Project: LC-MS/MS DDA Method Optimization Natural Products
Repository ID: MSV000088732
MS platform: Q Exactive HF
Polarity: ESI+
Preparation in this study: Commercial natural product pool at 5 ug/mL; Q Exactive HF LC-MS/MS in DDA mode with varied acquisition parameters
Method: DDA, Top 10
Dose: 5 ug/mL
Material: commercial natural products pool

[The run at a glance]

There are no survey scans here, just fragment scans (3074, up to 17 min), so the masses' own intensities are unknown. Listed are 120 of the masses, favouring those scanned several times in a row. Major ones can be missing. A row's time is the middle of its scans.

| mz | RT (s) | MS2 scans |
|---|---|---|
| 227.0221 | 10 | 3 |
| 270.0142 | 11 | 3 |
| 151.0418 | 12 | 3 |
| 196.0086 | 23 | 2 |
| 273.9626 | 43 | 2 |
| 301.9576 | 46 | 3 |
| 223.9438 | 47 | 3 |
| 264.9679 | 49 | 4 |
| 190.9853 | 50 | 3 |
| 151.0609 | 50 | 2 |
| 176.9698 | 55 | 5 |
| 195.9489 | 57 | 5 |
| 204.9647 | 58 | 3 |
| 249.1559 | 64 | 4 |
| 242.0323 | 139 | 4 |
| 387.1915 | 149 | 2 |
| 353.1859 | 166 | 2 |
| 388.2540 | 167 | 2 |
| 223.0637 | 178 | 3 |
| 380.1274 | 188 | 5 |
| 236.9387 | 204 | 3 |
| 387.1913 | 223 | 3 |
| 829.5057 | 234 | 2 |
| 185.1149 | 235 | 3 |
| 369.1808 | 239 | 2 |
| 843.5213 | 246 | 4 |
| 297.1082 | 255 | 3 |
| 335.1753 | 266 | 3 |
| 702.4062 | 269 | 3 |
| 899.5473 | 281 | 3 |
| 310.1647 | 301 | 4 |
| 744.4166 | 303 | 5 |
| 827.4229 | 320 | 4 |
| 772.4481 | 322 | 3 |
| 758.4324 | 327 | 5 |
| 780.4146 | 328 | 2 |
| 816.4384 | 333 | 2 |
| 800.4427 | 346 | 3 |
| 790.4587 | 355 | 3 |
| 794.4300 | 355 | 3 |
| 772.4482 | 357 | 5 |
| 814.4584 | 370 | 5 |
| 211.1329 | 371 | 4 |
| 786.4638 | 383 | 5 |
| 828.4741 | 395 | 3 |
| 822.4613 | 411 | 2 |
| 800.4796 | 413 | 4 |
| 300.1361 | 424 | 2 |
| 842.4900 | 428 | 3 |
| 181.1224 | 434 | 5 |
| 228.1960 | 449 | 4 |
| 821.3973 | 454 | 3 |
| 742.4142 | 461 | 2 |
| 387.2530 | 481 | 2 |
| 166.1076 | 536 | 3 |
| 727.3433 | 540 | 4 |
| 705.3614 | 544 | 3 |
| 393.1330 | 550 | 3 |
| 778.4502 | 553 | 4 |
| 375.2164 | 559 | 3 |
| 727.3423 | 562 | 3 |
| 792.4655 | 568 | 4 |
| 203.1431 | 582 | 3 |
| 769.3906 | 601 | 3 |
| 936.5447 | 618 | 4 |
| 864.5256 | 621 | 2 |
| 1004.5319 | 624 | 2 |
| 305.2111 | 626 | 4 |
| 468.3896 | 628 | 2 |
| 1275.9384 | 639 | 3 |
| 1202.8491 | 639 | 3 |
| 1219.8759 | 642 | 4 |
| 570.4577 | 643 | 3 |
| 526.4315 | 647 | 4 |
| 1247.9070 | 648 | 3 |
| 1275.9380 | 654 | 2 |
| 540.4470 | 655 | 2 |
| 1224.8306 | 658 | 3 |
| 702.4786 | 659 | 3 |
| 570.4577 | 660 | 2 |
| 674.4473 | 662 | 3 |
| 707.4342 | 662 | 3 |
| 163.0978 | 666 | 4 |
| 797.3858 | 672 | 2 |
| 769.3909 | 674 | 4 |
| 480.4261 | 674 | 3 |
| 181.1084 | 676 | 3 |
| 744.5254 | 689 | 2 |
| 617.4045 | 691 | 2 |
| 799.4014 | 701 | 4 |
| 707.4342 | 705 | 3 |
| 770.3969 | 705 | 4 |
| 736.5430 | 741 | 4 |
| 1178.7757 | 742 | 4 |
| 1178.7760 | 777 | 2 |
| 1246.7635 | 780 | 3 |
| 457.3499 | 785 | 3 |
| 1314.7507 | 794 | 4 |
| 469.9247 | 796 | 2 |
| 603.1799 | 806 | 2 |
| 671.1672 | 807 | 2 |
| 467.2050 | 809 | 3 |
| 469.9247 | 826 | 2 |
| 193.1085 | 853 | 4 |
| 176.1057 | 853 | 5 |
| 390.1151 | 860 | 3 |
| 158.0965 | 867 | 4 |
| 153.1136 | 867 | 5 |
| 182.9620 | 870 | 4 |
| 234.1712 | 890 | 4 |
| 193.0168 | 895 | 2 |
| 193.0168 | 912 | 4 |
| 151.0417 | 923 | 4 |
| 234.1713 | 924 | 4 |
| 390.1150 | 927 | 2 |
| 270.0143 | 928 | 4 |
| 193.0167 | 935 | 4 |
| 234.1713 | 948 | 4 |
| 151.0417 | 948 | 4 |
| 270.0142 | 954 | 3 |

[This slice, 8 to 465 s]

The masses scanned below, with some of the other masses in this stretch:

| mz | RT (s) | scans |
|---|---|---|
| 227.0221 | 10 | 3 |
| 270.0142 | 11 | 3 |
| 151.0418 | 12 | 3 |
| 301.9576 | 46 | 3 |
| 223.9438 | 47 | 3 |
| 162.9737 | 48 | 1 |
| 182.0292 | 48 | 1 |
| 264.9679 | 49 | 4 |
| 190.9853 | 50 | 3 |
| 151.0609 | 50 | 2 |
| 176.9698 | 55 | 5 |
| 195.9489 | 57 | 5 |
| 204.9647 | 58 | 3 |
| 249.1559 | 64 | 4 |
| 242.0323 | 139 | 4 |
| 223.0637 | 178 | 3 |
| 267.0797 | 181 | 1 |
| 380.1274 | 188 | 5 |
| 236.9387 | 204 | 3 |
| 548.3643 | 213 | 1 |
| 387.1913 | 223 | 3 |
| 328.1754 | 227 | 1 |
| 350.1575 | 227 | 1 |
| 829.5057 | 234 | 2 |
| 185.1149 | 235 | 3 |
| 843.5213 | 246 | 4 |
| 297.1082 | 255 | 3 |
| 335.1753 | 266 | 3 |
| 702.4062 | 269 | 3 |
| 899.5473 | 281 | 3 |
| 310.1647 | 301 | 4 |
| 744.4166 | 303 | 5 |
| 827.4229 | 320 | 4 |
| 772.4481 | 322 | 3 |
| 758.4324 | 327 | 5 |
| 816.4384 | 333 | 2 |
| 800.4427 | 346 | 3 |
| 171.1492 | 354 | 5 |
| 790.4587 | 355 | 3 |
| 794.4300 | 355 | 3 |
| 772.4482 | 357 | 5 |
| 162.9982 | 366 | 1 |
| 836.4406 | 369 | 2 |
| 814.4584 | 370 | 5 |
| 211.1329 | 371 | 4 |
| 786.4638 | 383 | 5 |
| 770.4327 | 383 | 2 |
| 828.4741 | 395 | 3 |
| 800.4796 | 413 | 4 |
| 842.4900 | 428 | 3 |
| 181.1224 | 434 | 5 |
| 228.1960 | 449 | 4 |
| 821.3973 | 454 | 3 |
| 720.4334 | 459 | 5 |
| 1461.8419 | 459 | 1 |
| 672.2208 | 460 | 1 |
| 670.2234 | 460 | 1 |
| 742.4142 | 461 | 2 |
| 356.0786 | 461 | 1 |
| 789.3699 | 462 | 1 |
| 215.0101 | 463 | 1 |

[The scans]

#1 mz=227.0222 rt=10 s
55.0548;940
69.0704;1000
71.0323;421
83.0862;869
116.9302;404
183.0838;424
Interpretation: Likely siloxane background ion. A better scan would help confirm this.

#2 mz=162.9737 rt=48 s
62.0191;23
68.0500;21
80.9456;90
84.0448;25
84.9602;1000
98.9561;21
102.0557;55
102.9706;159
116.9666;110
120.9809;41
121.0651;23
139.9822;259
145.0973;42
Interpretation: Likely inorganic or metal-containing ion.

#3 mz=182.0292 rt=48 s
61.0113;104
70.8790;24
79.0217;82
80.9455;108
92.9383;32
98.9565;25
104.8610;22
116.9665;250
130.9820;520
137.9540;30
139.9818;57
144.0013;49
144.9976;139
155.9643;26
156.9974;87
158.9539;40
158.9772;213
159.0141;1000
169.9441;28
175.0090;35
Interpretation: Likely inorganic or metal-containing ion. A better scan would help confirm this.

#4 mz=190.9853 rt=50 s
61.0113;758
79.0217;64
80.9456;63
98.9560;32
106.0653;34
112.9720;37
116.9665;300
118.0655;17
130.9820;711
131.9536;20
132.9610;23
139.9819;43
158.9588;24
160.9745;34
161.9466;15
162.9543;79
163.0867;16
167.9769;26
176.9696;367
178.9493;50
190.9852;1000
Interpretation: Likely inorganic or metal-containing ion.

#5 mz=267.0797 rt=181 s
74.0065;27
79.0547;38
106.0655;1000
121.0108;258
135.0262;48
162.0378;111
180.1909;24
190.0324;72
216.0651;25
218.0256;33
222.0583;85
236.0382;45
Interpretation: C12H15N2O3S+; most likely C12H14N2O3S as [M+H]+. No structure assigned. Likely class: Carboxylic acids and derivatives.
Peak assignments: 106.0655 C7H8N+ | 121.0108 C7H5S+ | 135.0262 C8H7S+ | 162.0378 C9H8NS+ | 190.0324 C10H8NOS+ (loss of C2H7NO2) | 222.0583 C11H12NO2S+ (loss of CH3NO) | 236.0382 C11H10NO3S+ (loss of CH5N)

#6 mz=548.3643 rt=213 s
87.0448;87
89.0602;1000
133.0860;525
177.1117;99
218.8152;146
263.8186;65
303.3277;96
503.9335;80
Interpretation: C24H54NO12+; most likely C24H50O12 as [M+NH4]+. No structure assigned.
Peak assignments: 87.0448 C4H7O2+ | 89.0602 C4H9O2+ | 133.0860 C6H13O3+ | 177.1117 C8H17O4+
Candidates for C24H50O12 [M+NH4]+, with the chance of each: CCOCCOCCOCCOCCOCCOCCOCCOCCOCCOCCOCCO (in silico) (13%) | none of these (87%)

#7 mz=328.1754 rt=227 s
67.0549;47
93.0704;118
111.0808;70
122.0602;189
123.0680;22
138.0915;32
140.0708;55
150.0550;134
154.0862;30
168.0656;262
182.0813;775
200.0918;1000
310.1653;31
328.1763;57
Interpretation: [M+H]+ of C16H25NO6; best candidate, uncertain: COC(=O)C1(C(O)C2C=CCCC2)NC(=O)C(CCO)C1(C)O.
Peak assignments: 67.0549 C5H7+ | 93.0704 C7H9+ | 111.0808 C7H11O+ | 122.0602 C7H8NO+ | 140.0708 C7H10NO2+ | 150.0550 C8H8NO2+ | 168.0656 C8H10NO3+ | 182.0813 C9H12NO3+ | 200.0918 C9H14NO4+ | 328.1763 C16H26NO6+ (precursor)
Candidates for C16H25NO6 [M+H]+, with the chance of each: COC(=O)C1(C(O)C2C=CCCC2)NC(=O)C(CCO)C1(C)O (53%) | none of these (47%)

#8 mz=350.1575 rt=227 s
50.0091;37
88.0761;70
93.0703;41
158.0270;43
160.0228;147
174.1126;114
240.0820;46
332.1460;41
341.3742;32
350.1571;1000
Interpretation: Elutes with scan 7, and together they fit one molecule, C16H25NO6, as [M+H]+ there and [M+Na]+ here. The ion is then C16H25NNaO6+.
Peak assignments: 88.0761 C4H10NO+ | 93.0703 C7H9+ | 160.0228 C3H7NNaO5+ | 174.1126 C8H16NO3+ | 350.1571 C16H25NNaO6+ (precursor)

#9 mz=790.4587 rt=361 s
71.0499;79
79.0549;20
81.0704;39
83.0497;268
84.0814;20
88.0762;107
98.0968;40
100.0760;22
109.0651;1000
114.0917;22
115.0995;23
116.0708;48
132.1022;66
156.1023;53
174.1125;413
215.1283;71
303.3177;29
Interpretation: Composition C39H68NO15+; not identified further. Likely class: Fatty Acyls.
Peak assignments: 71.0499 C4H7O+ | 83.0497 C5H7O+ | 88.0762 C4H10NO+ | 98.0968 C6H12N+ | 109.0651 C7H9O+ | 116.0708 C5H10NO2+ | 132.1022 C6H14NO2+ | 156.1023 C8H14NO2+ | 174.1125 C8H16NO3+ | 215.1283 C11H19O4+

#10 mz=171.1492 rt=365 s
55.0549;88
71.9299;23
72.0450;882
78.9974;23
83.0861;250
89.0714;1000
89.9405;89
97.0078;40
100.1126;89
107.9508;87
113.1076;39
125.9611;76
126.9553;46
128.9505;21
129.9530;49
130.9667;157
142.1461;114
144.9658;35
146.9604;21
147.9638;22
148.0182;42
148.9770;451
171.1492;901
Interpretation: C9H19N2O+; most likely C9H18N2O as [M+H]+. No structure assigned.
Peak assignments: 55.0549 C4H7+ | 72.0450 C3H6NO+ (loss of C6H13N) | 83.0861 C6H11+ (loss of C3H8N2O) | 89.0714 C3H9N2O+ (loss of C6H10) | 100.1126 C6H14N+ (loss of C3H5NO) | 171.1492 C9H19N2O+ (precursor)
Candidates for C9H18N2O [M+H]+, with the chance of each: 3-Cyclohexyl-1,1-dimethylurea, CN(C)C(=O)NC1CCCCC1 (49%) | none of these (51%)

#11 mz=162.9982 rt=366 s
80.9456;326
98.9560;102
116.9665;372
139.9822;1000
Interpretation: Likely inorganic or metal-containing ion.

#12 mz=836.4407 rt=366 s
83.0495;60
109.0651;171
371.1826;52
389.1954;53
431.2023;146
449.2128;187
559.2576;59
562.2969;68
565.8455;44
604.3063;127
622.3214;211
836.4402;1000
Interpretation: Tentatively Leucomycin V, 3-acetate 4B-butanoate, CCCC(=O)OC1C(C)OC(OC2C(C)OC(OC3C(CC=O)CC(C)C(O)C=CC=CCC(C)OC(=O)CC(OC(C)=O)C3OC)C(O)C2N(C)C)CC1(C)O or a related isomer (C41H67NO15, [M+Na]+). Likely class: Carboxylic acids and derivatives.
Peak assignments: 83.0495 C5H7O+ | 109.0651 C7H9O+ | 371.1826 C20H28NaO5+ | 389.1954 C22H29O6+ | 431.2023 C31H27O2+ | 449.2128 C31H29O3+ | 559.2576 C21H44NaO15+ | 836.4402 C41H67NNaO15+ (precursor)
Candidates for C41H67NO15 [M+Na]+, with the chance of each: Leucomycin V, 3-acetate 4B-butanoate, CCCC(=O)OC1C(C)OC(OC2C(C)OC(OC3C(CC=O)CC(C)C(O)C=CC=CCC(C)OC(=O)CC(OC(C)=O)C3OC)C(O)C2N(C)C)CC1(C)O (18%) | CCC(=O)OC1C(C)OC(OC2C(C)OC(OC3C(CC=O)CC(C)C(O)C=CC=CCC(C)OC(=O)CC(OC(C)=O)C3OC)C(O)C2N(C)C)CC1(C)OC (7%) | COC1C(OC(C)=O)CC(=O)OC(C)CC=CC=CC(O)C(C)CC(CC=O)C1OC1OC(C)C(OC2CC(C)(O)C(OC(=O)C(C)C)C(C)O2)C(N(C)C)C1O (in silico) (7%) | CCCC(=O)OC1C(C)OC(OC2C(C)OC(OC3C(CC=O)CC(C)C(OC(C)=O)C=CC=CCC(C)OC(=O)CC(O)C3OC)C(O)C2N(C)C)CC1(C)O (7%) | midecamycin, CCC(=O)OC1CC(=O)OC(C)CC=CC=CC(O)C(C)CC(CC=O)C(OC2OC(C)C(OC3CC(C)(O)C(OC(=O)CC)C(C)O3)C(N(C)C)C2O)C1OC (4%) | none of these (57%)

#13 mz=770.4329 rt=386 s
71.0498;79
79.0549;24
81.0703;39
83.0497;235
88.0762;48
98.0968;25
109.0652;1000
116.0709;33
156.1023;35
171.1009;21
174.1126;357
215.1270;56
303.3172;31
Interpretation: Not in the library, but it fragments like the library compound (COC1C(O)CC(=O)OC(C)C=CC=CCC(=O)C(C)CC(CC=O)C1OC1OC(C)C(OC2CC(C)(O)C(OC(=O)CC(C)C)C(C)O2)C(N(C)C)C1O) offset by -14.0157 = -CH2. So [M+H]+ of C39H63NO14. Most simply one CH2 fewer (demethylated form or lower homolog), position undetermined.
Peak assignments: 71.0498 C4H7O+ | 79.0549 C6H7+ | 81.0703 C6H9+ | 83.0497 C5H7O+ | 88.0762 C4H10NO+ | 98.0968 C6H12N+ | 109.0652 C7H9O+ | 116.0709 C5H10NO2+ | 156.1023 C8H14NO2+ | 171.1009 C9H15O3+ | 174.1126 C8H16NO3+

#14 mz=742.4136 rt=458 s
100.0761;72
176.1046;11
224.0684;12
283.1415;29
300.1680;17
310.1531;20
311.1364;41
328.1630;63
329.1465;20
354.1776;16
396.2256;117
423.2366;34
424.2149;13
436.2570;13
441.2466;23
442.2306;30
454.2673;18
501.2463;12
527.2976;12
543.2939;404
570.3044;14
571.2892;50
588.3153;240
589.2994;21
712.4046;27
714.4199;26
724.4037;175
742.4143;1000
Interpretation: [M+Na]+ of C40H57N5O7; probably Carfilzomib, CC(C)CC(NC(=O)C(CCc1ccccc1)NC(=O)CN1CCOCC1)C(=O)NC(Cc1ccccc1)C(=O)NC(CC(C)C)C(=O)C1(C)CO1 or a near isomer. Likely class: Polypeptides.
Peak assignments: 100.0761 C5H10NO+ | 283.1415 C15H20N2NaO2+ | 310.1531 C16H21N3NaO2+ | 329.1465 C13H21N4O6+ | 441.2466 C22H34N4NaO4+ | 543.2939 C30H40N4NaO4+ | 571.2892 C31H40N4NaO5+ | 588.3153 C31H43N5NaO5+ | 589.2994 C31H42N4NaO6+ | 712.4046 C39H55N5NaO6+ (loss of CH2O) | 714.4199 C39H57N5NaO6+ (loss of CO) | 724.4037 C40H55N5NaO6+ (loss of H2O) | 742.4143 C40H57N5NaO7+ (precursor)

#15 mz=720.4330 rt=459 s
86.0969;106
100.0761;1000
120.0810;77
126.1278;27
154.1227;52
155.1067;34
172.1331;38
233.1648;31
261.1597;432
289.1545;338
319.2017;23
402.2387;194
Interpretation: [M+H]+ of C40H57N5O7; probably Carfilzomib, CC(C)CC(NC(=O)C(CCc1ccccc1)NC(=O)CN1CCOCC1)C(=O)NC(Cc1ccccc1)C(=O)NC(CC(C)C)C(=O)C1(C)CO1 or a near isomer.
Peak assignments: 86.0969 C5H12N+ | 100.0761 C5H10NO+ | 120.0810 C8H10N+ | 154.1227 C9H16NO+ | 261.1597 C15H21N2O2+ | 289.1545 C16H21N2O3+ | 402.2387 C22H32N3O4+

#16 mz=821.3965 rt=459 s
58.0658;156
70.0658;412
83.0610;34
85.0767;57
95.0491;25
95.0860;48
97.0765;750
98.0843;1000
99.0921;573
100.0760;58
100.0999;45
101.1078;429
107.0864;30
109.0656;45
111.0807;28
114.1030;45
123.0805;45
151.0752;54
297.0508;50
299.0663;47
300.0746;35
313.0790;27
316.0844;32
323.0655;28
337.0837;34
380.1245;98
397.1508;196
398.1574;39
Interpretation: [M+H]+ of C43H56N4O12; best candidate, uncertain: COC1C=COC2(C)Oc3c(C)c(O)c4c(c3C2=O)C(=O)C(C=NN2CCN(C)CC2)=C(NC(=O)C(C)=CC=CC(C)C(O)C(C)C(O)C(C)C(OC(C)=O)C1C)C4=O. Likely class: Naphthofurans.
Peak assignments: 58.0658 C3H8N+ | 70.0658 C4H8N+ | 85.0767 C4H9N2+ | 95.0860 C7H11+ | 97.0765 C5H9N2+ | 99.0921 C5H11N2+ | 100.0760 C5H10NO+ | 101.1078 C5H13N2+ | 109.0656 C7H9O+ | 114.1030 C5H12N3+ | 123.0805 C8H11O+ | 151.0752 C9H11O2+ | 297.0508 C15H9N2O5+ | 299.0663 C15H11N2O5+ | 380.1245 C20H18N3O5+
Candidates for C43H56N4O12 [M+H]+, with the chance of each: COC1C=COC2(C)Oc3c(C)c(O)c4c(c3C2=O)C(=O)C(C=NN2CCN(C)CC2)=C(NC(=O)C(C)=CC=CC(C)C(O)C(C)C(O)C(C)C(OC(C)=O)C1C)C4=O (65%) | none of these (35%)

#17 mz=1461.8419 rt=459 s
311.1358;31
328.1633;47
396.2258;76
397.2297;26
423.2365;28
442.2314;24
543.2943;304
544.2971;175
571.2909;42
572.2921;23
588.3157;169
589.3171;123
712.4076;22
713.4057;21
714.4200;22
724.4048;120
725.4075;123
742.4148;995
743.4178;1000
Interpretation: Comes out with scan 14, and together they fit one molecule, C40H57N5O7, as [M+Na]+ there and [2M+Na]+ here. So this ion is probably C80H114N10NaO14+.

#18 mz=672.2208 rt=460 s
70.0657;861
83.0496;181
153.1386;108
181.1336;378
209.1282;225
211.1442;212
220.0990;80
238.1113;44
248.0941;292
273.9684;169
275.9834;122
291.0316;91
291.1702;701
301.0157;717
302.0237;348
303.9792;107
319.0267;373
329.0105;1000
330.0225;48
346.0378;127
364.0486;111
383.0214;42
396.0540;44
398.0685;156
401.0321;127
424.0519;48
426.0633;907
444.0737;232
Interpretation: C32H41BrN5O6+; most likely C32H40BrN5O6 as [M+H]+. No structure assigned. What was isolated is the M+2 isotope of that ion.

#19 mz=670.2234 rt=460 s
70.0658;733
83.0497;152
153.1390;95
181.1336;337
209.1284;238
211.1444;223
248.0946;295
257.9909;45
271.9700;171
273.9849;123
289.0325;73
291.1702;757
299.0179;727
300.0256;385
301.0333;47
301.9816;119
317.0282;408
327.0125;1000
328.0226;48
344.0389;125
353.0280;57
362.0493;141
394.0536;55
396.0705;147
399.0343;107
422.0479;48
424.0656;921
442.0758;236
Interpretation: Tentatively CC(C)CC1C(=O)N2CCCC2C2(O)OC(NC(=O)C3(O)C=C4c5cccc6[nH]c(Br)c(c56)CC4N(C)C3)(C(C)C)C(=O)N12 or a related isomer (C32H40BrN5O6, [M+H]+).
Peak assignments: 70.0658 C4H8N+ | 83.0497 C5H7O+ | 153.1390 C9H17N2+ | 181.1336 C10H17N2O+ | 209.1284 C11H17N2O2+ | 211.1444 C11H19N2O2+ | 248.0946 C16H12N2O+• | 271.9700 C13H7BrNO+ | 291.1702 C16H23N2O3+ | 299.0179 C15H12BrN2+ | 301.9816 C14H9BrNO2+ | 317.0282 C15H14BrN2O+ | 327.0125 C16H12BrN2O+ | 344.0389 C16H15BrN3O+ | 353.0280 C18H14BrN2O+ | 362.0493 C16H17BrN3O2+ | 396.0705 C20H19BrN3O+ | 399.0343 C19H16BrN2O3+ | 424.0656 C21H19BrN3O2+ | 442.0758 C21H21BrN3O3+
Candidates for C32H40BrN5O6 [M+H]+, with the chance of each: CC(C)CC1C(=O)N2CCCC2C2(O)OC(NC(=O)C3(O)C=C4c5cccc6[nH]c(Br)c(c56)CC4N(C)C3)(C(C)C)C(=O)N12 (26%) | CCC(C)C1C(=O)N2CCCC2C2(O)OC(NC(=O)C3(O)C=C4c5cccc6[nH]c(Br)c(c56)CC4N(C)C3)(C(C)C)C(=O)N12 (in silico) (6%) | none of these (68%)

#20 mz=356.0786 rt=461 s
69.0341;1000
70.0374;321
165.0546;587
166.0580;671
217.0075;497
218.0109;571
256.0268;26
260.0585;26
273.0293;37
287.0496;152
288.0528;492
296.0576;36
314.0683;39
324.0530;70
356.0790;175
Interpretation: Likely metal adduct ion.

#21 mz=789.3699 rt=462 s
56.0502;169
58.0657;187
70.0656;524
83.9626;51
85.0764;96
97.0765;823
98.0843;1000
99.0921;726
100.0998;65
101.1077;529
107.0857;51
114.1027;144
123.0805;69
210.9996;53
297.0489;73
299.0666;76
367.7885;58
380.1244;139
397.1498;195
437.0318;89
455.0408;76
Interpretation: C42H53N4O11+; most likely C42H52N4O11 as [M+H]+. No structure assigned.
Peak assignments: 56.0502 C3H6N+ | 58.0657 C3H8N+ | 70.0656 C4H8N+ | 85.0764 C4H9N2+ | 97.0765 C5H9N2+ | 99.0921 C5H11N2+ | 101.1077 C5H13N2+ | 107.0857 C8H11+ | 114.1027 C5H12N3+ | 123.0805 C8H11O+ | 299.0666 C15H11N2O5+ | 380.1244 C20H18N3O5+ | 397.1498 C19H25O9+
Candidates for C42H52N4O11 [M+H]+, with the chance of each: CC(=O)OC1C(C)CC=COC2(C)Oc3c(C)c(O)c4c(c3C2=O)C(=O)C(C=NN2CCN(C)CC2)=C(NC(=O)C(C)=CC=CC(C)C(O)C(C)C(=O)C1C)C4=O (in silico) (11%) | none of these (89%)

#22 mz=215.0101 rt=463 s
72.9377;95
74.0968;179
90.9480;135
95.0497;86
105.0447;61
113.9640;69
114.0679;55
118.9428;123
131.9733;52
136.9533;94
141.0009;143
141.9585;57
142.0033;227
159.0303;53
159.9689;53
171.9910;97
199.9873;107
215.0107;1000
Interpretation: Low-mass fragments fit 105.0447 C6H5N2+, 95.0497 C6H7O+. No confident formula. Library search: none.

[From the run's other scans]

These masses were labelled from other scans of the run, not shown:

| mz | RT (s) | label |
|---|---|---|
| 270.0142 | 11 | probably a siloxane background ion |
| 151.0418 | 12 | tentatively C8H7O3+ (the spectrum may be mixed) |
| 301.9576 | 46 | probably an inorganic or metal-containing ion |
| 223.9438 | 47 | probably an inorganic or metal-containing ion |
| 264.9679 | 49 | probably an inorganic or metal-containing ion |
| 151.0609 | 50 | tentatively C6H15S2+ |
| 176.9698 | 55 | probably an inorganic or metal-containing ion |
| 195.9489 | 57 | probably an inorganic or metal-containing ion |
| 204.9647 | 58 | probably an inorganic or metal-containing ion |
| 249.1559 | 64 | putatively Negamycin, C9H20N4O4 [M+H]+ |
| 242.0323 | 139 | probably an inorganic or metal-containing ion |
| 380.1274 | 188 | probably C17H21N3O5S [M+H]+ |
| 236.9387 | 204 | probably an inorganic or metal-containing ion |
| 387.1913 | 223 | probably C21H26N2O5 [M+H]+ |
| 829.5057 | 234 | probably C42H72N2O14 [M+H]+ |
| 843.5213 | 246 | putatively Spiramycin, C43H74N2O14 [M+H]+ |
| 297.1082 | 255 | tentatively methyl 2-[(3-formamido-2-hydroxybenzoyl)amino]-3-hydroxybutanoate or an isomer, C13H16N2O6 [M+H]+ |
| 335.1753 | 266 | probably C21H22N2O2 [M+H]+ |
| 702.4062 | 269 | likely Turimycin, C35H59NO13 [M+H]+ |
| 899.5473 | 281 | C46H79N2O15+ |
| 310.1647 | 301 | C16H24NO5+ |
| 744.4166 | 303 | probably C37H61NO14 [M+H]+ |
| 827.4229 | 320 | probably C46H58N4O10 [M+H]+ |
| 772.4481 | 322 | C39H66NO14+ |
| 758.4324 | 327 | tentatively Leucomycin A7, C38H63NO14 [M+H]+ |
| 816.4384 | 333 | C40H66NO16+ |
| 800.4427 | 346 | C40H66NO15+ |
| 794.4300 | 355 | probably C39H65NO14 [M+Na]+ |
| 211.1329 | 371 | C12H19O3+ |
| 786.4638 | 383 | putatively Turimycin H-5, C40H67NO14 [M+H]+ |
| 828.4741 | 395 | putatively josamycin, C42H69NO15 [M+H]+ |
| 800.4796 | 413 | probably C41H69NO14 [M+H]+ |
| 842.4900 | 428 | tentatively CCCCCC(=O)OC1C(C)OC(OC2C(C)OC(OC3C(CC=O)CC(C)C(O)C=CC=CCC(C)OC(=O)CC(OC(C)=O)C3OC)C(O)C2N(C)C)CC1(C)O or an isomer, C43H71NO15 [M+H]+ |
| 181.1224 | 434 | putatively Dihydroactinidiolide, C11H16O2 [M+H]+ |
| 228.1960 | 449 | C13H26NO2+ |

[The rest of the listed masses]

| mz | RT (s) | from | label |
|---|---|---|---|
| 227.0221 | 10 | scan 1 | probably a siloxane background ion |
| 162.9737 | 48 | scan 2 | probably an inorganic or metal-containing ion |
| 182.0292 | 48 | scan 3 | probably an inorganic or metal-containing ion |
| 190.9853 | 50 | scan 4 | probably an inorganic or metal-containing ion |
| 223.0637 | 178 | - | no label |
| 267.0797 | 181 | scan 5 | probably C12H14N2O3S [M+H]+ |
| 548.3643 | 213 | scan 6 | probably C24H50O12 [M+NH4]+ |
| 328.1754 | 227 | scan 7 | tentatively COC(=O)C1(C(O)C2C=CCCC2)NC(=O)C(CCO)C1(C)O, C16H25NO6 [M+H]+ |
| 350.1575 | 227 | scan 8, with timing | probably [M+Na]+ of the molecule that gives 328.1754 (tentatively COC(=O)C1(C(O)C2C=CCCC2)NC(=O)C(CCO)C1(C)O) |
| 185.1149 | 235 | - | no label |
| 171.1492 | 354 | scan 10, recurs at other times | probably C9H18N2O [M+H]+ (perhaps background, or a peak's tail) |
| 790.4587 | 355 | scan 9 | C39H68NO15+ |
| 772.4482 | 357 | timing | probably [M+H]+ of the molecule that gives 794.4300 (C39H65NO14) |
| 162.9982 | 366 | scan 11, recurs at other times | probably an inorganic or metal-containing ion (perhaps background, or a peak's tail) |
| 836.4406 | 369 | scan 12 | tentatively Leucomycin V, 3-acetate 4B-butanoate or an isomer, C41H67NO15 [M+Na]+ |
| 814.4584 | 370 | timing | probably [M+H]+ of the molecule that gives 836.4406 (tentatively Leucomycin V, 3-acetate 4B-butanoate or an isomer) |
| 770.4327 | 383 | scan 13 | probably C39H63NO14 [M+H]+ |
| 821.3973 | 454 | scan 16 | tentatively COC1C=COC2(C)Oc3c(C)c(O)c4c(c3C2=O)C(=O)C(C=NN2CCN(C)CC2)=C(NC(=O)C(C)=CC=CC(C)C(O)C(C)C(O)C(C)C(OC(C)=O)C1C)C4=O, C43H56N4O12 [M+H]+ |
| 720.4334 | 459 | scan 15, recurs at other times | likely Carfilzomib or an isomer, C40H57N5O7 [M+H]+ (perhaps background, or a peak's tail) |
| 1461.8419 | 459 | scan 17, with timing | probably [2M+Na]+ of the molecule that gives 742.4142 (likely Carfilzomib or an isomer) |
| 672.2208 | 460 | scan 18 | perhaps an isotope peak of C32H41BrN5O6+ |
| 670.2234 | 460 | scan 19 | tentatively CC(C)CC1C(=O)N2CCCC2C2(O)OC(NC(=O)C3(O)C=C4c5cccc6[nH]c(Br)c(c56)CC4N(C)C3)(C(C)C)C(=O)N12 or an isomer, C32H40BrN5O6 [M+H]+ |
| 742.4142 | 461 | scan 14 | likely Carfilzomib or an isomer, C40H57N5O7 [M+Na]+ |
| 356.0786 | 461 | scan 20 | probably a metal adduct ion |
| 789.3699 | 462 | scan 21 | probably C42H52N4O11 [M+H]+ |
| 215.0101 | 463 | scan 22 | no label |

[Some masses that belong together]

- At 227 s, 2 masses probably come from one molecule, tentatively COC(=O)C1(C(O)C2C=CCCC2)NC(=O)C(CCO)C1(C)O (C16H25NO6): 328.1754 [M+H]+ and 350.1575 [M+Na]+.
- At 355 s, 2 masses probably come from one molecule, C39H65NO14: 794.4300 [M+Na]+ and 772.4482 [M+H]+.
- At 369 s, 2 masses probably come from one molecule, tentatively Leucomycin V, 3-acetate 4B-butanoate or an isomer (C41H67NO15): 836.4406 [M+Na]+ and 814.4584 [M+H]+.
- At 461 s, 2 masses probably come from one molecule, likely Carfilzomib or an isomer (C40H57N5O7): 742.4142 [M+Na]+ and 1461.8419 [2M+Na]+.